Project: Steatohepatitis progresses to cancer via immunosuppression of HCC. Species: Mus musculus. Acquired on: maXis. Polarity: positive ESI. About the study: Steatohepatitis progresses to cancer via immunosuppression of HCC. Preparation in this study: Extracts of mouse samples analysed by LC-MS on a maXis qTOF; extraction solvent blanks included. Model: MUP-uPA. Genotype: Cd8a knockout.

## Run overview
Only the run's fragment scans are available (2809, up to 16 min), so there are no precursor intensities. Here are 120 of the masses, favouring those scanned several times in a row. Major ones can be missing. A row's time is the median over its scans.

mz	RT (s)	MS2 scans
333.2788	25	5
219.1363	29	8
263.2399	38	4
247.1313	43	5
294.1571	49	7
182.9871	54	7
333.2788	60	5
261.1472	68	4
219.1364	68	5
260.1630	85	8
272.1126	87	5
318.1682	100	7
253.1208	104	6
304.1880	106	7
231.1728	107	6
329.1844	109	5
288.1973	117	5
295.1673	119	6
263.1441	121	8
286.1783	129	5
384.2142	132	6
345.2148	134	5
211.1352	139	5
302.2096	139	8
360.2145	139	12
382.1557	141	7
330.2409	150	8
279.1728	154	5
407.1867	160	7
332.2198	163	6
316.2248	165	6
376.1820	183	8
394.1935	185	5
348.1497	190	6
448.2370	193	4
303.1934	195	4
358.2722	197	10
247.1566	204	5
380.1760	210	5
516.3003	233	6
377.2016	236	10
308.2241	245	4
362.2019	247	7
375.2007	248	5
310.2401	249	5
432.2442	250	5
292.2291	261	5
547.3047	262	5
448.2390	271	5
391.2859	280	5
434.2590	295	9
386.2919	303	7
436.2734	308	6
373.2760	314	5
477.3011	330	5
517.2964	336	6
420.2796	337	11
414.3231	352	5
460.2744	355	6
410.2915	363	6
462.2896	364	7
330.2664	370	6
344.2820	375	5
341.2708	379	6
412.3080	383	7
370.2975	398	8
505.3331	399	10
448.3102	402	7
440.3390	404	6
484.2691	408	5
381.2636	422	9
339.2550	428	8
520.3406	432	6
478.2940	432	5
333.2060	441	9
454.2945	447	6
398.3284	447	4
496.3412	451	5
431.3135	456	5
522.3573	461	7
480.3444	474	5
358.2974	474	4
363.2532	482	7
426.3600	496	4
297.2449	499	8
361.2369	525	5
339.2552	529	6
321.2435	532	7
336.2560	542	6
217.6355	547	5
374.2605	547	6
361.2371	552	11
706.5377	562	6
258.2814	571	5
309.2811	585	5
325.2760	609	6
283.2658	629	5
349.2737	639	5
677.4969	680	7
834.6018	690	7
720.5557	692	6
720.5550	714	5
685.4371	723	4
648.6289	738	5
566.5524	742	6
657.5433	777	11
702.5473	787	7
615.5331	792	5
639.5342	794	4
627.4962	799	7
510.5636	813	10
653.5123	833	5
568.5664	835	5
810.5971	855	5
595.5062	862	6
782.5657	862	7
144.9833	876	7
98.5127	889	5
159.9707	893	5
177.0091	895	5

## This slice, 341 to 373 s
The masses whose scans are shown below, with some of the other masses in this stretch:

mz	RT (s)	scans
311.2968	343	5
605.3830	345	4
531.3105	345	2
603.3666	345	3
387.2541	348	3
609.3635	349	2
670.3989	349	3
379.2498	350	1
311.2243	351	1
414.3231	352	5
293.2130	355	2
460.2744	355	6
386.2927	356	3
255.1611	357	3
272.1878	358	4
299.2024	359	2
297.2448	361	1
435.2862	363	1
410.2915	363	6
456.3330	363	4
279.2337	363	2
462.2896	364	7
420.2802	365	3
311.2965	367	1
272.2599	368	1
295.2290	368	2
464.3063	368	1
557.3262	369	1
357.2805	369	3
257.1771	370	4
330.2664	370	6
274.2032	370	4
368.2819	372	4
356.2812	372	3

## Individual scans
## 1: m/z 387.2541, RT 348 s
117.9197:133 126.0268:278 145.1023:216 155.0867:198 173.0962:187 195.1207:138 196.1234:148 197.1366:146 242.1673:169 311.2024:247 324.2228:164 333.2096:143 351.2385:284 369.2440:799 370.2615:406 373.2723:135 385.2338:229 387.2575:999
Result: Ion formula probably C24H35O4+.

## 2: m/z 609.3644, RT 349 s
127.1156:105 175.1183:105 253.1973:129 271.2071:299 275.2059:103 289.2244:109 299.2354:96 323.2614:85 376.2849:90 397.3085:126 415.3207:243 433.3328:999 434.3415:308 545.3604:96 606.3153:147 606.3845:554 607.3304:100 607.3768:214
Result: Ion formula probably C33H53O10+.
Peak formulas, by exact mass: 253.1973 C19H25+ | 271.2071 C19H27O+ | 299.2354 C21H31O+ | 323.2614 C20H35O3+ | 397.3085 C27H41O2+ | 415.3207 C27H43O3+ (C6H10O7 lost) | 433.3328 C27H45O4+ (C6H8O6 lost)

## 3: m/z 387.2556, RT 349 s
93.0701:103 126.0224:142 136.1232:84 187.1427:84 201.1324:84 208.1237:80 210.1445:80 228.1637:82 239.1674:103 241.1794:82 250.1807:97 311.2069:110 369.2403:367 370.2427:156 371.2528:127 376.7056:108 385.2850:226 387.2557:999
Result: Ion formula probably C24H35O4+. A better scan would help confirm this.

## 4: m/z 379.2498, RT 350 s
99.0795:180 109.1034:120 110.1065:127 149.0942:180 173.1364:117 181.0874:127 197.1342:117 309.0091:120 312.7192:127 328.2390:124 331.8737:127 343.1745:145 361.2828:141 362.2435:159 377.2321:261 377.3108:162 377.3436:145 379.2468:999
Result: Ion formula probably C22H35O5+. A better scan would help confirm this.

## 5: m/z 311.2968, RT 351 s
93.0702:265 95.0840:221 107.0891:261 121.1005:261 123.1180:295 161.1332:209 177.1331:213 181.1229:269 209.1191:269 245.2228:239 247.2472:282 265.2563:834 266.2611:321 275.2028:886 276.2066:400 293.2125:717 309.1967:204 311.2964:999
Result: Ion formula probably C20H39O2+. A better scan would help confirm this. Some main peaks are unassigned, so the spectrum may be mixed.

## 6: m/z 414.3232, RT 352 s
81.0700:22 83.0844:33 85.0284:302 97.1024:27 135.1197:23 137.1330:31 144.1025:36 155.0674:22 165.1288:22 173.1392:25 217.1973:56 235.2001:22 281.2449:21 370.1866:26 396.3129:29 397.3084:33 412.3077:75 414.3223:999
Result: Ion formula probably C23H44NO5+. Likely class: Fatty Acyls.
Peak formulas, by exact mass: 81.0700 C6H9+ | 83.0844 C6H11+ | 85.0284 C4H5O2+ | 97.1024 C7H13+ | 137.1330 C10H17+ | 144.1025 C7H14NO2+ | 165.1288 C11H17O+ | 217.1973 C16H25+ | 396.3129 C23H42NO4+ (H2O lost) | 414.3223 C23H44NO5+ (precursor)

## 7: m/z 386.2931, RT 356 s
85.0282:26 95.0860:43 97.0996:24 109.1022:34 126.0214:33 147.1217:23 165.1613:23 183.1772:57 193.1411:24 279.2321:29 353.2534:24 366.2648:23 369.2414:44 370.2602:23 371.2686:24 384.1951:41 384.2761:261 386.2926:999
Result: Ion formula probably C21H40NO5+. A better scan would help confirm this.

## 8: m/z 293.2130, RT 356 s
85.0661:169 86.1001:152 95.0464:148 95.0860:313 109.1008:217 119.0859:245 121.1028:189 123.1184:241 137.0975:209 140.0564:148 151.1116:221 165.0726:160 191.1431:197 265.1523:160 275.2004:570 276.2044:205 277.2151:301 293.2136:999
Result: Ion formula probably C18H29O3+.

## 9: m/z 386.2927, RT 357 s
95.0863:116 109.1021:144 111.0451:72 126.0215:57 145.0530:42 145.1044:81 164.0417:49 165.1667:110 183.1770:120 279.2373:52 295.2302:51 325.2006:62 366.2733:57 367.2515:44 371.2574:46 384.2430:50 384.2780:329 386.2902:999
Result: Ion formula probably C21H40NO5+. A better scan would help confirm this.

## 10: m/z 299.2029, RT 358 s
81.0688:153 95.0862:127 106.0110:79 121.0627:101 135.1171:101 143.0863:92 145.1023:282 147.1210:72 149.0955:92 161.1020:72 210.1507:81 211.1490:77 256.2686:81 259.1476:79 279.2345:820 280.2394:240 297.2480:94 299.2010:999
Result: Ion formula probably C20H27O2+. A better scan would help confirm this.

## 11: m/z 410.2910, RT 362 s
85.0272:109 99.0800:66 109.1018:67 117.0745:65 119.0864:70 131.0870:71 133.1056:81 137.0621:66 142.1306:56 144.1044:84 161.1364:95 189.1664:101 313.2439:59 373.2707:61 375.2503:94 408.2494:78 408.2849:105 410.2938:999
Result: Ion formula probably C23H40NO5+.

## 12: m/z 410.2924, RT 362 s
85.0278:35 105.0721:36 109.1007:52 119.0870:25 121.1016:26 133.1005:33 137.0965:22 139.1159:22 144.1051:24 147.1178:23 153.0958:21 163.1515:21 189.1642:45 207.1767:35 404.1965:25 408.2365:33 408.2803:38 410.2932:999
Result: Ion formula probably C23H40NO5+. A better scan would help confirm this.
Peak formulas, by exact mass: 85.0278 C4H5O2+ | 105.0721 C8H9+ | 109.1007 C8H13+ | 119.0870 C9H11+ | 121.1016 C9H13+ | 133.1005 C10H13+ | 137.0965 C9H13O+ | 147.1178 C11H15+ | 189.1642 C14H21+ | 207.1767 C14H23O+ | 410.2932 C23H40NO5+ (precursor)

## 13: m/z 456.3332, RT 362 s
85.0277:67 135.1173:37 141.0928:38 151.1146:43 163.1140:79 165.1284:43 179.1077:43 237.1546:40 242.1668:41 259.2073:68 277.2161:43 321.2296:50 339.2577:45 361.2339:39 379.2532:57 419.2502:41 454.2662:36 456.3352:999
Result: A weak lead: CAR 18:2;O2, C25H45NO6, [M+H]+. A better scan would help confirm this.
Peak formulas, by exact mass: 85.0277 C4H5O2+ | 135.1173 C10H15+ | 141.0928 C8H13O2+ | 151.1146 C10H15O+ | 163.1140 C11H15O+ | 165.1284 C11H17O+ | 179.1077 C11H15O2+ | 277.2161 C18H29O2+ (C7H17NO4 lost) | 321.2296 C16H33O6+ (C9H13N lost) | 379.2532 C22H35O5+ | 456.3352 C25H46NO6+ (precursor)

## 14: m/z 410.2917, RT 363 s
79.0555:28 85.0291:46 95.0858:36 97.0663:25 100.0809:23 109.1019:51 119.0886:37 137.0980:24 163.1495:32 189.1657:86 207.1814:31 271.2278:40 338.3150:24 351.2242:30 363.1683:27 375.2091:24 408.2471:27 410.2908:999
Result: Ion formula probably C23H40NO5+.

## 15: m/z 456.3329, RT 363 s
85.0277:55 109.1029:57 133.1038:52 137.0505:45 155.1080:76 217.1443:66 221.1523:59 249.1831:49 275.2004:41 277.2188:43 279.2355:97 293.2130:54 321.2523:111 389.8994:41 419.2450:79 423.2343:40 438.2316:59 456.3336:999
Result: Ion formula probably C25H46NO6+. A better scan would help confirm this.

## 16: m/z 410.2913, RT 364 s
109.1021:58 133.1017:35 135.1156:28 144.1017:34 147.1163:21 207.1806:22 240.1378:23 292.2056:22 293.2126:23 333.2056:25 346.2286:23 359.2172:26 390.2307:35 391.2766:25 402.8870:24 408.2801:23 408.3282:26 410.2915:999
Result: Ion formula probably C23H40NO5+. A better scan would help confirm this.

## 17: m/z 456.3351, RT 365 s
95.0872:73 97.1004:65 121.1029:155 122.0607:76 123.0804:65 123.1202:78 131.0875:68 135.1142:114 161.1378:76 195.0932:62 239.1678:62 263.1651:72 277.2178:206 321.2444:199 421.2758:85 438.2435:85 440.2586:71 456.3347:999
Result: Ion formula probably C25H46NO6+. A better scan would help confirm this.

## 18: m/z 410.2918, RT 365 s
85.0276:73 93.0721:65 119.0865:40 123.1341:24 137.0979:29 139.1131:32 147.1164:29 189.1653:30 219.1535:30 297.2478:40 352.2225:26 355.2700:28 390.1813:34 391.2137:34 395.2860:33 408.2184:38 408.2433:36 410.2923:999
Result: Ion formula probably C23H40NO5+. A better scan would help confirm this.
Peak formulas, by exact mass: 85.0276 C4H5O2+ | 93.0721 C7H9+ | 119.0865 C9H11+ | 137.0979 C9H13O+ | 139.1131 C9H15O+ | 147.1164 C11H15+ | 189.1653 C14H21+ | 410.2923 C23H40NO5+ (precursor)

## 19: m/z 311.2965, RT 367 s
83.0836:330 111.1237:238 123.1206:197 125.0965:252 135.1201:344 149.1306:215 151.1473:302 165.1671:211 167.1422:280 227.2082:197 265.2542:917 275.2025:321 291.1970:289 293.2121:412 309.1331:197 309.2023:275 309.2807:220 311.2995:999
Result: Ion formula probably C20H39O2+. A better scan would help confirm this. Some main peaks are unassigned, so the spectrum may be mixed.

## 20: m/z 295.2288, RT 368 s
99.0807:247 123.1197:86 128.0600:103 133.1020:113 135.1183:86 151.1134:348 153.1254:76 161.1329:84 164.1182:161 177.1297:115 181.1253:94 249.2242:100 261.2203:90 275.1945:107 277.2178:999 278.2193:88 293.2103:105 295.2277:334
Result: Composition C18H31O3+; not identified further.
Peak formulas, by exact mass: 99.0807 C6H11O+ (C12H20O2 lost) | 133.1020 C10H13+ (C8H18O3 lost) | 135.1183 C10H15+ (C8H16O3 lost) | 151.1134 C10H15O+ (C8H16O2 lost) | 161.1329 C12H17+ (C6H14O3 lost) | 177.1297 C12H17O+ (C6H14O2 lost) | 181.1253 C11H17O2+ (C7H14O lost) | 249.2242 C17H29O+ (CH2O2 lost) | 277.2178 C18H29O2+ (H2O lost) | 295.2277 C18H31O3+ (precursor)

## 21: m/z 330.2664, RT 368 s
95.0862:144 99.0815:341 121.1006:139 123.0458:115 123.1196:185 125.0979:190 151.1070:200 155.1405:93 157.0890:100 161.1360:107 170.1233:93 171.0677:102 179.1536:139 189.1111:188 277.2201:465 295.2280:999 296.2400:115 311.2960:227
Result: Ion formula probably C18H36NO4+.
Peak formulas, by exact mass: 95.0862 C7H11+ | 99.0815 C6H11O+ | 121.1006 C9H13+ | 123.0458 C7H7O2+ | 125.0979 C8H13O+ | 171.0677 C8H11O4+ | 189.1111 C9H17O4+ (C9H19N lost) | 277.2201 C18H29O2+ (2 H2O + NH3 lost) | 295.2280 C18H31O3+ (H2O + NH3 lost)

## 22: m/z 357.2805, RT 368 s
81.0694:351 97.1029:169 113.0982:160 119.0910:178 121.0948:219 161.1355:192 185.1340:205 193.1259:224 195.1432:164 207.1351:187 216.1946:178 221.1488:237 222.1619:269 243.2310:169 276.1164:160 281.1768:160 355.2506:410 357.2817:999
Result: Composition C24H37O2+; not identified further. A better scan would help confirm this. Some main peaks are unassigned, so the spectrum may be mixed.

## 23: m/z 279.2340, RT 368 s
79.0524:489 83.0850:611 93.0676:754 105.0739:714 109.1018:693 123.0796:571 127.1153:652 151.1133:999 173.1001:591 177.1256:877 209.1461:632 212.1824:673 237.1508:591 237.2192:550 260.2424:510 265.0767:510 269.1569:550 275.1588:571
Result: Ion formula probably C18H31O2+. A better scan would help confirm this.

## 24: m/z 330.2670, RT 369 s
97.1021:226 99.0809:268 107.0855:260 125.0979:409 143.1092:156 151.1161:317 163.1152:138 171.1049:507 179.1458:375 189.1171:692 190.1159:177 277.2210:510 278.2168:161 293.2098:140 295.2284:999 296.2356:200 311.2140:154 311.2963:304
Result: Ion formula probably C18H36NO4+. A better scan would help confirm this.
Peak formulas, by exact mass: 97.1021 C7H13+ | 99.0809 C6H11O+ | 107.0855 C8H11+ | 125.0979 C8H13O+ | 143.1092 C8H15O2+ (C10H21NO2 lost) | 179.1458 C12H19O+ | 277.2210 C18H29O2+ (2 H2O + NH3 lost) | 295.2284 C18H31O3+ (H2O + NH3 lost)

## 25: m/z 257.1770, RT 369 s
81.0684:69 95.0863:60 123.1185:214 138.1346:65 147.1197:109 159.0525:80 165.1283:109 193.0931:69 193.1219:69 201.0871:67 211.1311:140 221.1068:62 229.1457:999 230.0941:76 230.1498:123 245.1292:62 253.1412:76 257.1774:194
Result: Ion formula probably C14H25O4+. A better scan would help confirm this.
Ranked candidates for C14H24O4 [M+H]+: 0.13 ethyl 5-heptyl-2-oxooxolane-3-carboxylate, CCCCCCCC1CC(C(=O)OCC)C(=O)O1 | 0.05 dimethyl (E)-dodec-2-enedioate, COC(=O)C=CCCCCCCCCC(=O)OC | 0.04 CCOC(=O)C1C(C)(CC(C)C)OC(=O)C1(C)C | 0.78 other
Peak formulas, by exact mass: 95.0863 C7H11+ (C7H14O4 lost) | 123.1185 C9H15+ (C5H10O4 lost) | 165.1283 C11H17O+ (C3H8O3 lost) | 193.1219 C12H17O2+ | 229.1457 C12H21O4+ (C2H4 lost) | 257.1774 C14H25O4+ (precursor)

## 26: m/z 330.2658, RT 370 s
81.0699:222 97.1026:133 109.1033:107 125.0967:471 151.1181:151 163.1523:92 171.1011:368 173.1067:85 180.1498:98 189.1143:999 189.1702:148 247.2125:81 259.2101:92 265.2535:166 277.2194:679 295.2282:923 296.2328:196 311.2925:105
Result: Ion formula probably C18H36NO4+.
Peak formulas, by exact mass: 81.0699 C6H9+ | 97.1026 C7H13+ | 109.1033 C8H13+ | 125.0967 C8H13O+ | 171.1011 C9H15O3+ (C9H21NO lost) | 189.1143 C9H17O4+ (C9H19N lost) | 259.2101 C18H27O+ | 277.2194 C18H29O2+ (2 H2O + NH3 lost) | 295.2282 C18H31O3+ (H2O + NH3 lost)

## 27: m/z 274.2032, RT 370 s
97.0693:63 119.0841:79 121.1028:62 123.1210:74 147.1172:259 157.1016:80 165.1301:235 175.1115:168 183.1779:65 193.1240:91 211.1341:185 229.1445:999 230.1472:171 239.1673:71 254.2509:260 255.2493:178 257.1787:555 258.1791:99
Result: C14H28NO4+; most likely C14H24O4 as [M+NH4]+. No structure assigned.
Ranked candidates for C14H24O4 [M+NH4]+: 0.19 CCOC(=O)CCCCCCCC1CCC(=O)O1 (in silico) | 0.07 ethyl 5-heptyl-2-oxooxolane-3-carboxylate, CCCCCCCC1CC(C(=O)OCC)C(=O)O1 | 0.74 other
Peak formulas, by exact mass: 121.1028 C9H13+ | 147.1172 C11H15+ | 157.1016 C12H13+ | 165.1301 C11H17O+ | 175.1115 C12H15O+ | 193.1240 C12H17O2+ | 211.1341 C12H19O3+ | 229.1445 C12H21O4+ (C2H7N lost) | 239.1673 C14H23O3+ (H2O + NH3 lost) | 257.1787 C14H25O4+ (NH3 lost)

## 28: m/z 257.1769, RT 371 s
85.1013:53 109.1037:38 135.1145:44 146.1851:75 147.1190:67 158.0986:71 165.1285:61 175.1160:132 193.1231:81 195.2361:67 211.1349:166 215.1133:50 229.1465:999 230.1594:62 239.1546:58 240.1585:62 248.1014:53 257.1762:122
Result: Elutes with scan 27, and the two masses fit one molecule, C14H24O4, as [M+NH4]+ there and [M+H]+ here. So this ion is probably C14H25O4+.
Peak formulas, by exact mass: 85.1013 C6H13+ (C8H12O4 lost) | 147.1190 C11H15+ | 165.1285 C11H17O+ (C3H8O3 lost) | 193.1231 C12H17O2+ | 211.1349 C12H19O3+ (C2H6O lost) | 229.1465 C12H21O4+ (C2H4 lost) | 257.1762 C14H25O4+ (precursor)

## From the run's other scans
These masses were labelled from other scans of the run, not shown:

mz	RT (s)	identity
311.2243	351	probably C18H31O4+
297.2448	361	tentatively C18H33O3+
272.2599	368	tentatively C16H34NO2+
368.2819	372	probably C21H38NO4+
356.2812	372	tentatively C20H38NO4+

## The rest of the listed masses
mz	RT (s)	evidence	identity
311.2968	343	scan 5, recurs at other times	tentatively C20H39O2+ (the spectrum may be mixed) (perhaps background, or a peak's tail)
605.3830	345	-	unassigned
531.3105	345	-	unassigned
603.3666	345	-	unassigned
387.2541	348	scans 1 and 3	tentatively C24H35O4+
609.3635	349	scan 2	tentatively C33H53O10+
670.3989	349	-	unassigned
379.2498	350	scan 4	tentatively C22H35O5+
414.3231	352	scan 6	tentatively C23H44NO5+
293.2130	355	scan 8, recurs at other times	tentatively C18H29O3+ (perhaps background, or a peak's tail)
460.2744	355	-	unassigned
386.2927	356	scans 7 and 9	tentatively C21H40NO5+
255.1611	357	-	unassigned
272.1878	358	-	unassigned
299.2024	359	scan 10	tentatively C20H27O2+
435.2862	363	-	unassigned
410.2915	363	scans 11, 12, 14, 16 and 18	tentatively C23H40NO5+
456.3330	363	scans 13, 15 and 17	tentatively CAR 18:2;O2, C25H45NO6 [M+H]+
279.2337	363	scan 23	tentatively C18H31O2+
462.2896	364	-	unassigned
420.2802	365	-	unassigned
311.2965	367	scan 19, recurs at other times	tentatively C20H39O2+ (the spectrum may be mixed) (perhaps background, or a peak's tail)
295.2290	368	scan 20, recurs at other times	C18H31O3+ (perhaps background, or a peak's tail)
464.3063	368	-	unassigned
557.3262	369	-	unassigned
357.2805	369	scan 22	probably C24H37O2+ (the spectrum may be mixed)
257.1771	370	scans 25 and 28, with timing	probably [M+H]+ of the molecule that gives 274.2032 (C14H24O4)
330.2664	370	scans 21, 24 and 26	tentatively C18H36NO4+
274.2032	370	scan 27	probably C14H24O4 [M+NH4]+

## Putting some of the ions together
- At 370 s, 2 masses probably come from one molecule, C14H24O4: 274.2032 [M+NH4]+ and 257.1771 [M+H]+.